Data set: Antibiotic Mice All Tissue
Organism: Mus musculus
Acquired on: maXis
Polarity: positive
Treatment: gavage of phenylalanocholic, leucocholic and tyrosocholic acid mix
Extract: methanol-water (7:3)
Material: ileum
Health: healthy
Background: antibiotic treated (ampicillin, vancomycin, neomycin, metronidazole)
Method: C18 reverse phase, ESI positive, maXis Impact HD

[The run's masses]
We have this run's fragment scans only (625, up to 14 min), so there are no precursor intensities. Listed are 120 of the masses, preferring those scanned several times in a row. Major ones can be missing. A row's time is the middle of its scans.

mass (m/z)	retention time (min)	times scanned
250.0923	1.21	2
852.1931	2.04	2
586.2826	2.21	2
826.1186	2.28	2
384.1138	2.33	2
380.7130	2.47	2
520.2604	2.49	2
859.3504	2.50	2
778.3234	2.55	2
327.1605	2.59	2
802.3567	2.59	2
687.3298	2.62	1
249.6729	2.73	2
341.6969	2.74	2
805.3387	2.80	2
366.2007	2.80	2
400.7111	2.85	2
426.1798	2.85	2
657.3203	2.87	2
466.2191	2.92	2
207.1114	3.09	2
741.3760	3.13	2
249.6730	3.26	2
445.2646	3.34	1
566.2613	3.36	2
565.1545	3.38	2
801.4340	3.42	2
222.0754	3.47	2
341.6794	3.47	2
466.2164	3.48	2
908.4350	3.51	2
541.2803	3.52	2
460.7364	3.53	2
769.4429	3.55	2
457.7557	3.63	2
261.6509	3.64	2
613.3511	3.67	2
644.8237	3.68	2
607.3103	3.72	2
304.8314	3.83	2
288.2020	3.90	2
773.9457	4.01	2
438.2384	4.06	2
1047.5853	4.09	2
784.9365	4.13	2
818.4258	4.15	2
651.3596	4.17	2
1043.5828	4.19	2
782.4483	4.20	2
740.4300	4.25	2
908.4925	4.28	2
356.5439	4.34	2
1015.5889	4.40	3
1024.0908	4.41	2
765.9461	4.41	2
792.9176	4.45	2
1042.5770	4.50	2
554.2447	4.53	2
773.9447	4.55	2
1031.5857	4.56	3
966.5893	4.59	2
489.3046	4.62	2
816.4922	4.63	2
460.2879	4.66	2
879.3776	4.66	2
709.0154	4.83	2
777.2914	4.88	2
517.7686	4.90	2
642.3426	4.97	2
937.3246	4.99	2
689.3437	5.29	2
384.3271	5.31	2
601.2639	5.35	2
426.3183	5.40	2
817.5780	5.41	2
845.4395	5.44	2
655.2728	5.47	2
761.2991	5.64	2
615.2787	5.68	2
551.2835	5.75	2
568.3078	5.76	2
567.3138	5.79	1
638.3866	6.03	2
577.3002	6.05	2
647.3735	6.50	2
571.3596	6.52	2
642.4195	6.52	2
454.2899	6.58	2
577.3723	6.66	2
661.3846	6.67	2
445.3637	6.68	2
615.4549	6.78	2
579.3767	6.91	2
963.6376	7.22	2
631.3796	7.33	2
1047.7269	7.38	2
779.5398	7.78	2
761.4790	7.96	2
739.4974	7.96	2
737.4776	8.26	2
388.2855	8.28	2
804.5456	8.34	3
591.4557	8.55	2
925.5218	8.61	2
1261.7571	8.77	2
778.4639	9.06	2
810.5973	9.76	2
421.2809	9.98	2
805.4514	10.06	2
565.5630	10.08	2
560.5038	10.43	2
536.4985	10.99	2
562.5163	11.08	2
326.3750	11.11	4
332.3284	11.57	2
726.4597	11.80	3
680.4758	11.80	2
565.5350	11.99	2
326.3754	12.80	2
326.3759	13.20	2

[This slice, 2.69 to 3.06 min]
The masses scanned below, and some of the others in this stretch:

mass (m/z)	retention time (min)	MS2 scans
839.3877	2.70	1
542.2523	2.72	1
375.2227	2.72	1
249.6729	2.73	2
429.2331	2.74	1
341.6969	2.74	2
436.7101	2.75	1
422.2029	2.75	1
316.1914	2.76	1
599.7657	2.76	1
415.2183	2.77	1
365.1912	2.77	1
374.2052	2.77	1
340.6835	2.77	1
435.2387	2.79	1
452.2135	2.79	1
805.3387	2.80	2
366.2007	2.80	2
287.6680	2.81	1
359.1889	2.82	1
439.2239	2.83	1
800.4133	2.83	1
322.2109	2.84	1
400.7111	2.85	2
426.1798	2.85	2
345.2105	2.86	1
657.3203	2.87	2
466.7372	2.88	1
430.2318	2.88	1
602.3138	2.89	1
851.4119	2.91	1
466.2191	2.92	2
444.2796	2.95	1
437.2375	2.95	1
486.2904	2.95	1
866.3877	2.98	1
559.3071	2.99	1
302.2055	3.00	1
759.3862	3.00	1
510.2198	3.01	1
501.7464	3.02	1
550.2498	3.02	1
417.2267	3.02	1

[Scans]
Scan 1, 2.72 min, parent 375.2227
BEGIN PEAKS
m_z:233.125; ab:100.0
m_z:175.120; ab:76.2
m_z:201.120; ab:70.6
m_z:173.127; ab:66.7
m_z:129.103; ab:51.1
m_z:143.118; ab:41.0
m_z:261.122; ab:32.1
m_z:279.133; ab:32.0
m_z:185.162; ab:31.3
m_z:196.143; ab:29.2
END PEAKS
By mass alone: 129.103 C6H13N2O+.

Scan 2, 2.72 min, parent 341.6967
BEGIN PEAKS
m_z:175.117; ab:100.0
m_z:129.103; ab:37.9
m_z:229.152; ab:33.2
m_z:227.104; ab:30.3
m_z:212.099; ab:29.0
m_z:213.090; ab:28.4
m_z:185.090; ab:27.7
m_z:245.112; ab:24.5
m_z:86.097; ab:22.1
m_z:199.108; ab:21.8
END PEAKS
By mass alone: 129.103 C6H13N2O+, 86.097 C5H12N+.

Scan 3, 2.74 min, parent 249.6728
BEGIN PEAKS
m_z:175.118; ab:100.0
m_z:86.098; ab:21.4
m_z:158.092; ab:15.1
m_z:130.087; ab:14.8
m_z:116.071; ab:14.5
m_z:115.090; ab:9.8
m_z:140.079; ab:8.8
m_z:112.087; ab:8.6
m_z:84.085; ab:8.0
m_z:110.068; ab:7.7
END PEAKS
Unknown.

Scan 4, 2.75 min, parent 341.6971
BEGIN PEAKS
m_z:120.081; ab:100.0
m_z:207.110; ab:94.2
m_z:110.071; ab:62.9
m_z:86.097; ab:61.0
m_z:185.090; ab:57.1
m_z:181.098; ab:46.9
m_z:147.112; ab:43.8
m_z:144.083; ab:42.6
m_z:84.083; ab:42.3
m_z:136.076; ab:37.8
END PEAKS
By mass alone: 120.081 C8H10N+, 86.097 C5H12N+.

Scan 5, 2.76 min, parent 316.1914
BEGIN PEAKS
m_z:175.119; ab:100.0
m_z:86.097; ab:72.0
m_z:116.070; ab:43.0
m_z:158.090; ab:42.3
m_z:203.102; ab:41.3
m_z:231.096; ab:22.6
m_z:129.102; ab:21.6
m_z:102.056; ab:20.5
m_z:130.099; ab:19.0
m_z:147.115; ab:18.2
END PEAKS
By mass alone: 116.070 C5H10NO2+, 86.097 C5H12N+. Tentative formulas, best first: C19H26NO3+ 0.10.

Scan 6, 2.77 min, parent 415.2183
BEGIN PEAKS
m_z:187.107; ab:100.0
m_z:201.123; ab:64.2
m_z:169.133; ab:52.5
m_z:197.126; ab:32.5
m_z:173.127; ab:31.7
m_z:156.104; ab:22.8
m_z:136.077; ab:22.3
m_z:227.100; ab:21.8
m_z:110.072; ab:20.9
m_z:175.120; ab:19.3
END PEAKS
Ion formula probably C23H31N2O5+. A better scan would help confirm this.

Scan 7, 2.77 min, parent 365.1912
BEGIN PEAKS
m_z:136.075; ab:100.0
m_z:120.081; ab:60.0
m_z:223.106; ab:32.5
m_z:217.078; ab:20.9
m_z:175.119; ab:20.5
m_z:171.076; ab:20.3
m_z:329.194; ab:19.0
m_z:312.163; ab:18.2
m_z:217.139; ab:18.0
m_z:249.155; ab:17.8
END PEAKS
By mass alone: 120.081 C8H10N+.

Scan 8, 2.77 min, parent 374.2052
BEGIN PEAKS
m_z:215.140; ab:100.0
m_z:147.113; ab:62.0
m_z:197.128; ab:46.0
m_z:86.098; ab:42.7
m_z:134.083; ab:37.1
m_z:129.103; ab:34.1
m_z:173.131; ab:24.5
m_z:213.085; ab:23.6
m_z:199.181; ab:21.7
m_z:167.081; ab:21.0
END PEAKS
By mass alone: 129.103 C6H13N2O+. Tentative formulas, best first: C20H28N3O4+ 0.22.

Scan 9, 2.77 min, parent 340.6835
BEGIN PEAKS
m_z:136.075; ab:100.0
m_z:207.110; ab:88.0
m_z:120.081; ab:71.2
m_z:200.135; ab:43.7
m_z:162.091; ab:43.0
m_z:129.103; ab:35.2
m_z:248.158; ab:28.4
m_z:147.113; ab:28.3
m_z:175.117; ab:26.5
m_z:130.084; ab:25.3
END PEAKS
By mass alone: 129.103 C6H13N2O+.

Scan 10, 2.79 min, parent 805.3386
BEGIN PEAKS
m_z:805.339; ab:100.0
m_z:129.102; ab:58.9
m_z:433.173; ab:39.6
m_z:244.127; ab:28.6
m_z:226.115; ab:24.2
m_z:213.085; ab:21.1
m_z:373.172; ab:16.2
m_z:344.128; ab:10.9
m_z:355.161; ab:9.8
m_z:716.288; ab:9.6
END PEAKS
Assigned product ions: 716.288 C29H46N7O12S+, 129.102 C6H13N2O+. Ion formula probably C32H53N8O14S+.

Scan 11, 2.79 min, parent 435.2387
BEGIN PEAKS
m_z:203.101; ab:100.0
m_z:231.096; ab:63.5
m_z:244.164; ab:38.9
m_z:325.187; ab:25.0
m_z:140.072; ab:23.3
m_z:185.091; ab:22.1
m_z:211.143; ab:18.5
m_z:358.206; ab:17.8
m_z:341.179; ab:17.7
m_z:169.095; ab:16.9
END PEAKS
Unknown.

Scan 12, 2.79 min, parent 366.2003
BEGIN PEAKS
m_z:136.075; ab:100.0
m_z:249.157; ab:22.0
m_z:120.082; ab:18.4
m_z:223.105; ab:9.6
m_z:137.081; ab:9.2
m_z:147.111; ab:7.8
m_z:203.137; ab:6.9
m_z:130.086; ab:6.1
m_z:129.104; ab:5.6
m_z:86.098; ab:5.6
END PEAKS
Fragment formulas: 249.157 C14H21N2O2+, 136.075 C8H10NO+, 120.082 C8H10N+. Tentatively Tyr-Leu-Ala, CC(C)CC(NC(=O)C(N)Cc1ccc(O)cc1)C(=O)NC(C)C(=O)O or a related isomer (C18H27N3O5, [M+H]+).
Chance of each structure for C18H27N3O5 [M+H]+: Tyr-Leu-Ala, CC(C)CC(NC(=O)C(N)Cc1ccc(O)cc1)C(=O)NC(C)C(=O)O, p=0.10; Tyr-Ile-Ala, CCC(C)C(NC(=O)C(N)Cc1ccc(O)cc1)C(=O)NC(C)C(=O)O, p=0.07; Tyr-Ala-Leu, CC(C)CC(NC(=O)C(C)NC(=O)C(N)Cc1ccc(O)cc1)C(=O)O, p=0.05; Tyr-Ala-Ile, CCC(C)C(NC(=O)C(C)NC(=O)C(N)Cc1ccc(O)cc1)C(=O)O, p=0.04; none of these, p=0.74

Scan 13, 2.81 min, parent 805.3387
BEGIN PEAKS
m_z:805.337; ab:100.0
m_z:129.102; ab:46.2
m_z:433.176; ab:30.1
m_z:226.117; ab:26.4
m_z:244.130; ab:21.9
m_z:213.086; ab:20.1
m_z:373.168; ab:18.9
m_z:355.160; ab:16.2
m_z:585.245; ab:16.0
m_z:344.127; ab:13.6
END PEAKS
Peaks explained: 226.117 C10H16N3O3+, 129.102 C6H13N2O+. Ion formula probably C32H53N8O14S+.

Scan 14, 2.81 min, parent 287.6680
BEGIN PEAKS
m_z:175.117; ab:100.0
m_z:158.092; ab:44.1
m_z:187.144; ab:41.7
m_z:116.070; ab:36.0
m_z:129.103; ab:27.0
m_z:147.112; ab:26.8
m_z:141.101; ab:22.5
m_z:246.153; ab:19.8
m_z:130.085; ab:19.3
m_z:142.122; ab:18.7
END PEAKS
No confident match or formula.

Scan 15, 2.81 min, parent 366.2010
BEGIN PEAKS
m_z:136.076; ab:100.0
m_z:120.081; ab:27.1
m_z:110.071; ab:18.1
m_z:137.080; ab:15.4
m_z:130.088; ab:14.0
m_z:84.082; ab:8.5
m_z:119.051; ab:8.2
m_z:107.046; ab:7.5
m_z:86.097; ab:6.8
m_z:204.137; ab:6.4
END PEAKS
Peaks explained: 136.076 C8H10NO+, 120.081 C8H10N+, 110.071 C5H8N3+, 107.046 C2H7N2O3+. Ion C18H28N3O5+, likely [M+H]+ of C18H27N3O5; structure open.
Chance of each structure for C18H27N3O5 [M+H]+: Tyr-Ala-Leu, CC(C)CC(NC(=O)C(C)NC(=O)C(N)Cc1ccc(O)cc1)C(=O)O, p=0.08; Tyr-Leu-Ala, CC(C)CC(NC(=O)C(N)Cc1ccc(O)cc1)C(=O)NC(C)C(=O)O, p=0.07; Tyr-Ile-Ala, CCC(C)C(NC(=O)C(N)Cc1ccc(O)cc1)C(=O)NC(C)C(=O)O, p=0.05; none of these, p=0.80

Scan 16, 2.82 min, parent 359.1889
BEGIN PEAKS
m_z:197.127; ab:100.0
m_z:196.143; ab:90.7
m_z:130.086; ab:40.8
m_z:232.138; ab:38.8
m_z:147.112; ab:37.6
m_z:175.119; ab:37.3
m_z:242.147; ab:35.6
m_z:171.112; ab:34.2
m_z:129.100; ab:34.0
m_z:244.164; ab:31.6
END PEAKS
No confident match or formula.

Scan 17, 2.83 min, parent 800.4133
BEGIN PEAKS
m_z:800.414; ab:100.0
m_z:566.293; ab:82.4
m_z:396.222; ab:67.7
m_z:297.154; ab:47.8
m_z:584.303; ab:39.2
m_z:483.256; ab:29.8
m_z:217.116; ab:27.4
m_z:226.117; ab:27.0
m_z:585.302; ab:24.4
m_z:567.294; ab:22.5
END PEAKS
Ion formula probably C34H58N9O13+.

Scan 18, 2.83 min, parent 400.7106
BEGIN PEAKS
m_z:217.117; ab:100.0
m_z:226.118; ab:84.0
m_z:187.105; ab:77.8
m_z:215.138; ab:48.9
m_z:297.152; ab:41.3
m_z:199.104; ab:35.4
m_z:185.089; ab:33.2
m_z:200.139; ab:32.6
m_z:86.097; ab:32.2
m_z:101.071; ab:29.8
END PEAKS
By mass alone: 101.071 C4H9N2O+, 86.097 C5H12N+.

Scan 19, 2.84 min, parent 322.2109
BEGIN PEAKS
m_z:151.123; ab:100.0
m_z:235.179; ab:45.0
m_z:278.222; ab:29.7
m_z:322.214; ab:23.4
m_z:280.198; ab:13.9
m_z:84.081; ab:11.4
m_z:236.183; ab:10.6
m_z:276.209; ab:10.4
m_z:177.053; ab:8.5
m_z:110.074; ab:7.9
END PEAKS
Neutral losses: CO2 to 278.222. Ion C17H28N3O3+, likely [M+H]+ of C17H27N3O3; structure open. A better scan would help confirm this.

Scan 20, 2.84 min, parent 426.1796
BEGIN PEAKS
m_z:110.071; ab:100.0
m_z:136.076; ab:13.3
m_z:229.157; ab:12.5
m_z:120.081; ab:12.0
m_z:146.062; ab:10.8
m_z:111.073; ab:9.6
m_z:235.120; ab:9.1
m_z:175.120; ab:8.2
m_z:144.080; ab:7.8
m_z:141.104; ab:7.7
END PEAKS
By mass alone: 120.081 C8H10N+.

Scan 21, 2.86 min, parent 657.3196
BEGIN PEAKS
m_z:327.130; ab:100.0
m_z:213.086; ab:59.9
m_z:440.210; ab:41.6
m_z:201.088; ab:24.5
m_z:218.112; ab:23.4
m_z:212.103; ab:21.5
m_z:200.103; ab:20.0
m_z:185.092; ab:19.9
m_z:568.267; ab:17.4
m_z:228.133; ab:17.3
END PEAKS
No annotation.

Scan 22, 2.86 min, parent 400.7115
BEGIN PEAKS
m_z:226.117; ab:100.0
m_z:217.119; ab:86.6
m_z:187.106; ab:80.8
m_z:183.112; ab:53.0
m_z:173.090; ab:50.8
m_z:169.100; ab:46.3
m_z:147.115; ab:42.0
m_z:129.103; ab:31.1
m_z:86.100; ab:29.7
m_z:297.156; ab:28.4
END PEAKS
By mass alone: 129.103 C6H13N2O+.

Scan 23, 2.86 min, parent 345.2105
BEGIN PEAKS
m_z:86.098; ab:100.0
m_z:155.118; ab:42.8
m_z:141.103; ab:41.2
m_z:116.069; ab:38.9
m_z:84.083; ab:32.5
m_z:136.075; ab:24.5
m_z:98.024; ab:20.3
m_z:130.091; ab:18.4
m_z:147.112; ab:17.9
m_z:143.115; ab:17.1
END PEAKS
Ion C15H29N4O5+, likely [M+H]+ of C15H28N4O5; structure open. A better scan would help confirm this.
Chance of each structure for C15H28N4O5 [M+H]+: Asn-Val-Leu, CC(C)CC(NC(=O)C(NC(=O)C(N)CC(N)=O)C(C)C)C(=O)O, p=0.15; Asn-Val-Ile, CCC(C)C(NC(=O)C(NC(=O)C(N)CC(N)=O)C(C)C)C(=O)O, p=0.04; none of these, p=0.81

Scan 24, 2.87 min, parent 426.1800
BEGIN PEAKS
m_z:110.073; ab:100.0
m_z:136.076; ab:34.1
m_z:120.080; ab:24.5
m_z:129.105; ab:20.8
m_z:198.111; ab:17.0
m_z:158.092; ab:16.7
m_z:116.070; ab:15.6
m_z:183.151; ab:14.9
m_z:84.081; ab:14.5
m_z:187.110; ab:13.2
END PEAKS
By mass alone: 116.070 C5H10NO2+, 84.081 C5H10N+.

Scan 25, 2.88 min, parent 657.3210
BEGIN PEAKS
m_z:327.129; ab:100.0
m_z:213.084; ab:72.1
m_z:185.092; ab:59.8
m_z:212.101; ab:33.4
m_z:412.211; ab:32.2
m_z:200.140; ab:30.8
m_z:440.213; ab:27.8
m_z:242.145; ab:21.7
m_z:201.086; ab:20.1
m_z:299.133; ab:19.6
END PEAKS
No confident match or formula.

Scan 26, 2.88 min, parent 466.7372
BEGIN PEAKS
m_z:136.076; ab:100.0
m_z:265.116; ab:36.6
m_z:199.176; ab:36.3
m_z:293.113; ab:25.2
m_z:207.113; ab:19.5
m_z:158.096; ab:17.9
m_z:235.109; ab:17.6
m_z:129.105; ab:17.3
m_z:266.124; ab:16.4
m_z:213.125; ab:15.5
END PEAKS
By mass alone: 158.096 C11H12N+.

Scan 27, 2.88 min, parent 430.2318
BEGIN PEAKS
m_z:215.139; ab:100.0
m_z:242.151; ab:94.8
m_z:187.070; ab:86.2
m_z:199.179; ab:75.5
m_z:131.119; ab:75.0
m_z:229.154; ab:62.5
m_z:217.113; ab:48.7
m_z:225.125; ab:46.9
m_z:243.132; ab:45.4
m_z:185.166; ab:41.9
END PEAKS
Not annotated.

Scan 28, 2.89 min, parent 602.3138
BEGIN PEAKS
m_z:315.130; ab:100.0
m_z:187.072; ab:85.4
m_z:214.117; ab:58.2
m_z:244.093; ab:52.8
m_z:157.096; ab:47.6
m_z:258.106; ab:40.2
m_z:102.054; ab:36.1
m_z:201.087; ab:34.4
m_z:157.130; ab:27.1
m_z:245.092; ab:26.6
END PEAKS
Ion C25H44N7O10+, likely [M+H]+ of C25H43N7O10; structure open. A better scan would help confirm this.

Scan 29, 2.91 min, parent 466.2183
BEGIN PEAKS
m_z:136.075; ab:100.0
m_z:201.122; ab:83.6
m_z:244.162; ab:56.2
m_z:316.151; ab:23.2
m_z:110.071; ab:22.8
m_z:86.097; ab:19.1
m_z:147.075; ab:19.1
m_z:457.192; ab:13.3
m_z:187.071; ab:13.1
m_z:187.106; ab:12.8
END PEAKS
By mass alone: 147.075 C5H11N2O3+, 86.097 C5H12N+.

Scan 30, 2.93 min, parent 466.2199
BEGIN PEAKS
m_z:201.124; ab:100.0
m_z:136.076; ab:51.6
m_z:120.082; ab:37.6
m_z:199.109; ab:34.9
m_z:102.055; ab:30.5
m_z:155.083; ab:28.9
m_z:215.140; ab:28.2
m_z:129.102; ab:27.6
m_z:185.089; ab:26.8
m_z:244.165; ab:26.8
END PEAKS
By mass alone: 102.055 C4H8NO2+.

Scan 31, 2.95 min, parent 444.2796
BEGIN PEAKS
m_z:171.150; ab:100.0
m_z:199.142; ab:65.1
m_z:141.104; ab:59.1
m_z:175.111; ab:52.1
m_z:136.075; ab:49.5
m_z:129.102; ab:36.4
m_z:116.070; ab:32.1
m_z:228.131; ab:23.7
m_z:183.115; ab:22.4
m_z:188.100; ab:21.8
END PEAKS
Ion C20H38N5O6+, likely [M+H]+ of C20H37N5O6; structure open. A better scan would help confirm this.
Chance of each structure for C20H37N5O6 [M+H]+: CC(NC(=O)C(NC(=O)C(N)C(C)C)C(C)C)C(=O)NCC(=O)NC(C(=O)O)C(C)C (in silico), p=0.15; none of these, p=0.85

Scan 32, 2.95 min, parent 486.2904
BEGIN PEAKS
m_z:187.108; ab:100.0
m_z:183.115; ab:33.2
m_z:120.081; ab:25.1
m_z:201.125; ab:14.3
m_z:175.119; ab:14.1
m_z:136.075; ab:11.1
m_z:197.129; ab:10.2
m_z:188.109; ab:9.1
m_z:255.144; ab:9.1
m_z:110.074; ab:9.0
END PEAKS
Ion C22H40N5O7+, likely [M+H]+ of C22H39N5O7; structure open. A better scan would help confirm this.
Chance of each structure for C22H39N5O7 [M+H]+: CC(C)CC(N)C(=O)NC(C)C(=O)NC(CO)C(=O)N1CCCC1C(=O)NC(C(=O)O)C(C)C (in silico), p=0.07; CC(C)CC(NC(=O)C(C)N)C(=O)NC(CO)C(=O)N1CCCC1C(=O)NC(C(=O)O)C(C)C (in silico), p=0.03; none of these, p=0.90

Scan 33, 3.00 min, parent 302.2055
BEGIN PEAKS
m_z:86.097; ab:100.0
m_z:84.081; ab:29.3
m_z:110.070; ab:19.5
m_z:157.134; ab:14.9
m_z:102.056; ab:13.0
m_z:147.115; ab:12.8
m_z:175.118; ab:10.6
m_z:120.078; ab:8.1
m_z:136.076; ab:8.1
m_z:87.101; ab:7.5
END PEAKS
Assigned ions: 157.134 C8H17N2O+, 147.115 C11H15+, 110.070 C5H8N3+, 102.056 C4H8NO2+, 86.097 C5H12N+, 84.081 C5H10N+. Ion C14H28N3O4+, likely [M+H]+ of C14H27N3O4; structure open.
Chance of each structure for C14H27N3O4 [M+H]+: Leu-Ala-Val, CC(C)CC(N)C(=O)NC(C)C(=O)NC(C(=O)O)C(C)C, p=0.34; Ile-Ala-Val, CCC(C)C(N)C(=O)NC(C)C(=O)NC(C(=O)O)C(C)C, p=0.11; Ala-Ile-Val, CCC(C)C(NC(=O)C(C)N)C(=O)NC(C(=O)O)C(C)C, p=0.08; Ala-Leu-Val, CC(C)CC(NC(=O)C(C)N)C(=O)NC(C(=O)O)C(C)C, p=0.05; none of these, p=0.42

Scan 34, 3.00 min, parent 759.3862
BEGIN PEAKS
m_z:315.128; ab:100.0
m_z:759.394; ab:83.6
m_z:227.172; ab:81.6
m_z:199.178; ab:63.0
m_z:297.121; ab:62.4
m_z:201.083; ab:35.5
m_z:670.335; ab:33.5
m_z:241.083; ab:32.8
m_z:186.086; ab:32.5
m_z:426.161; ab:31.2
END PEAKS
Not annotated.

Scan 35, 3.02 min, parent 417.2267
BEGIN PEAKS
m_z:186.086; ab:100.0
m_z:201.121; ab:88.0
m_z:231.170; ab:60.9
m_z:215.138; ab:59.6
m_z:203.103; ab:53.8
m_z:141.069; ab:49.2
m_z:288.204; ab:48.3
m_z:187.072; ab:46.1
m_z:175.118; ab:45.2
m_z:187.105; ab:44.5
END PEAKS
By mass alone: 141.069 C11H9+.

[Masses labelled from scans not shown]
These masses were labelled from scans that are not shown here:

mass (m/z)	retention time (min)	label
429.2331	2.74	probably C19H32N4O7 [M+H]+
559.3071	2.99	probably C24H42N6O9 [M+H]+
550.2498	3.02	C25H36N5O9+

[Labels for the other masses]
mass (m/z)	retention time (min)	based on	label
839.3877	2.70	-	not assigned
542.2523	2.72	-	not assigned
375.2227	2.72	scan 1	not assigned
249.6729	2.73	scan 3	not assigned
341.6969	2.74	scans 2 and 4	not assigned
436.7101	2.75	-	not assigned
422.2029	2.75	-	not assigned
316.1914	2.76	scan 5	not assigned
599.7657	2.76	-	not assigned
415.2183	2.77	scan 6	tentatively C23H31N2O5+
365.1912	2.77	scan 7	not assigned
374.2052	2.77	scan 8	not assigned
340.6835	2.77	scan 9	not assigned
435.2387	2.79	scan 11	not assigned
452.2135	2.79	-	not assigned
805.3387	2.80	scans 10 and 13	tentatively C32H53N8O14S+
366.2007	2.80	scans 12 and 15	tentatively Tyr-Leu-Ala or an isomer, C18H27N3O5 [M+H]+
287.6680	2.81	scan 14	not assigned
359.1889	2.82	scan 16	not assigned
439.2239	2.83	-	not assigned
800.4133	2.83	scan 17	tentatively C34H58N9O13+
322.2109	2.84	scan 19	probably C17H27N3O3 [M+H]+
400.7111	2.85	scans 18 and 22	not assigned
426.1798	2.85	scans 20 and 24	not assigned
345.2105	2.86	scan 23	probably C15H28N4O5 [M+H]+
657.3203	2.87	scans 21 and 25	not assigned
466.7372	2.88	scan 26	not assigned
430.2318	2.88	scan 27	not assigned
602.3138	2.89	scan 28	probably C25H43N7O10 [M+H]+
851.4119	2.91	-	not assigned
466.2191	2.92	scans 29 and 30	not assigned
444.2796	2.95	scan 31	probably C20H37N5O6 [M+H]+
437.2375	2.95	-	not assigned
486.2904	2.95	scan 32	probably C22H39N5O7 [M+H]+
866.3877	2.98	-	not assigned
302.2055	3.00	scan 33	probably C14H27N3O4 [M+H]+
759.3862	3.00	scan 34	not assigned
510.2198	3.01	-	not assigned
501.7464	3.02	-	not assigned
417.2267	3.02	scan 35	not assigned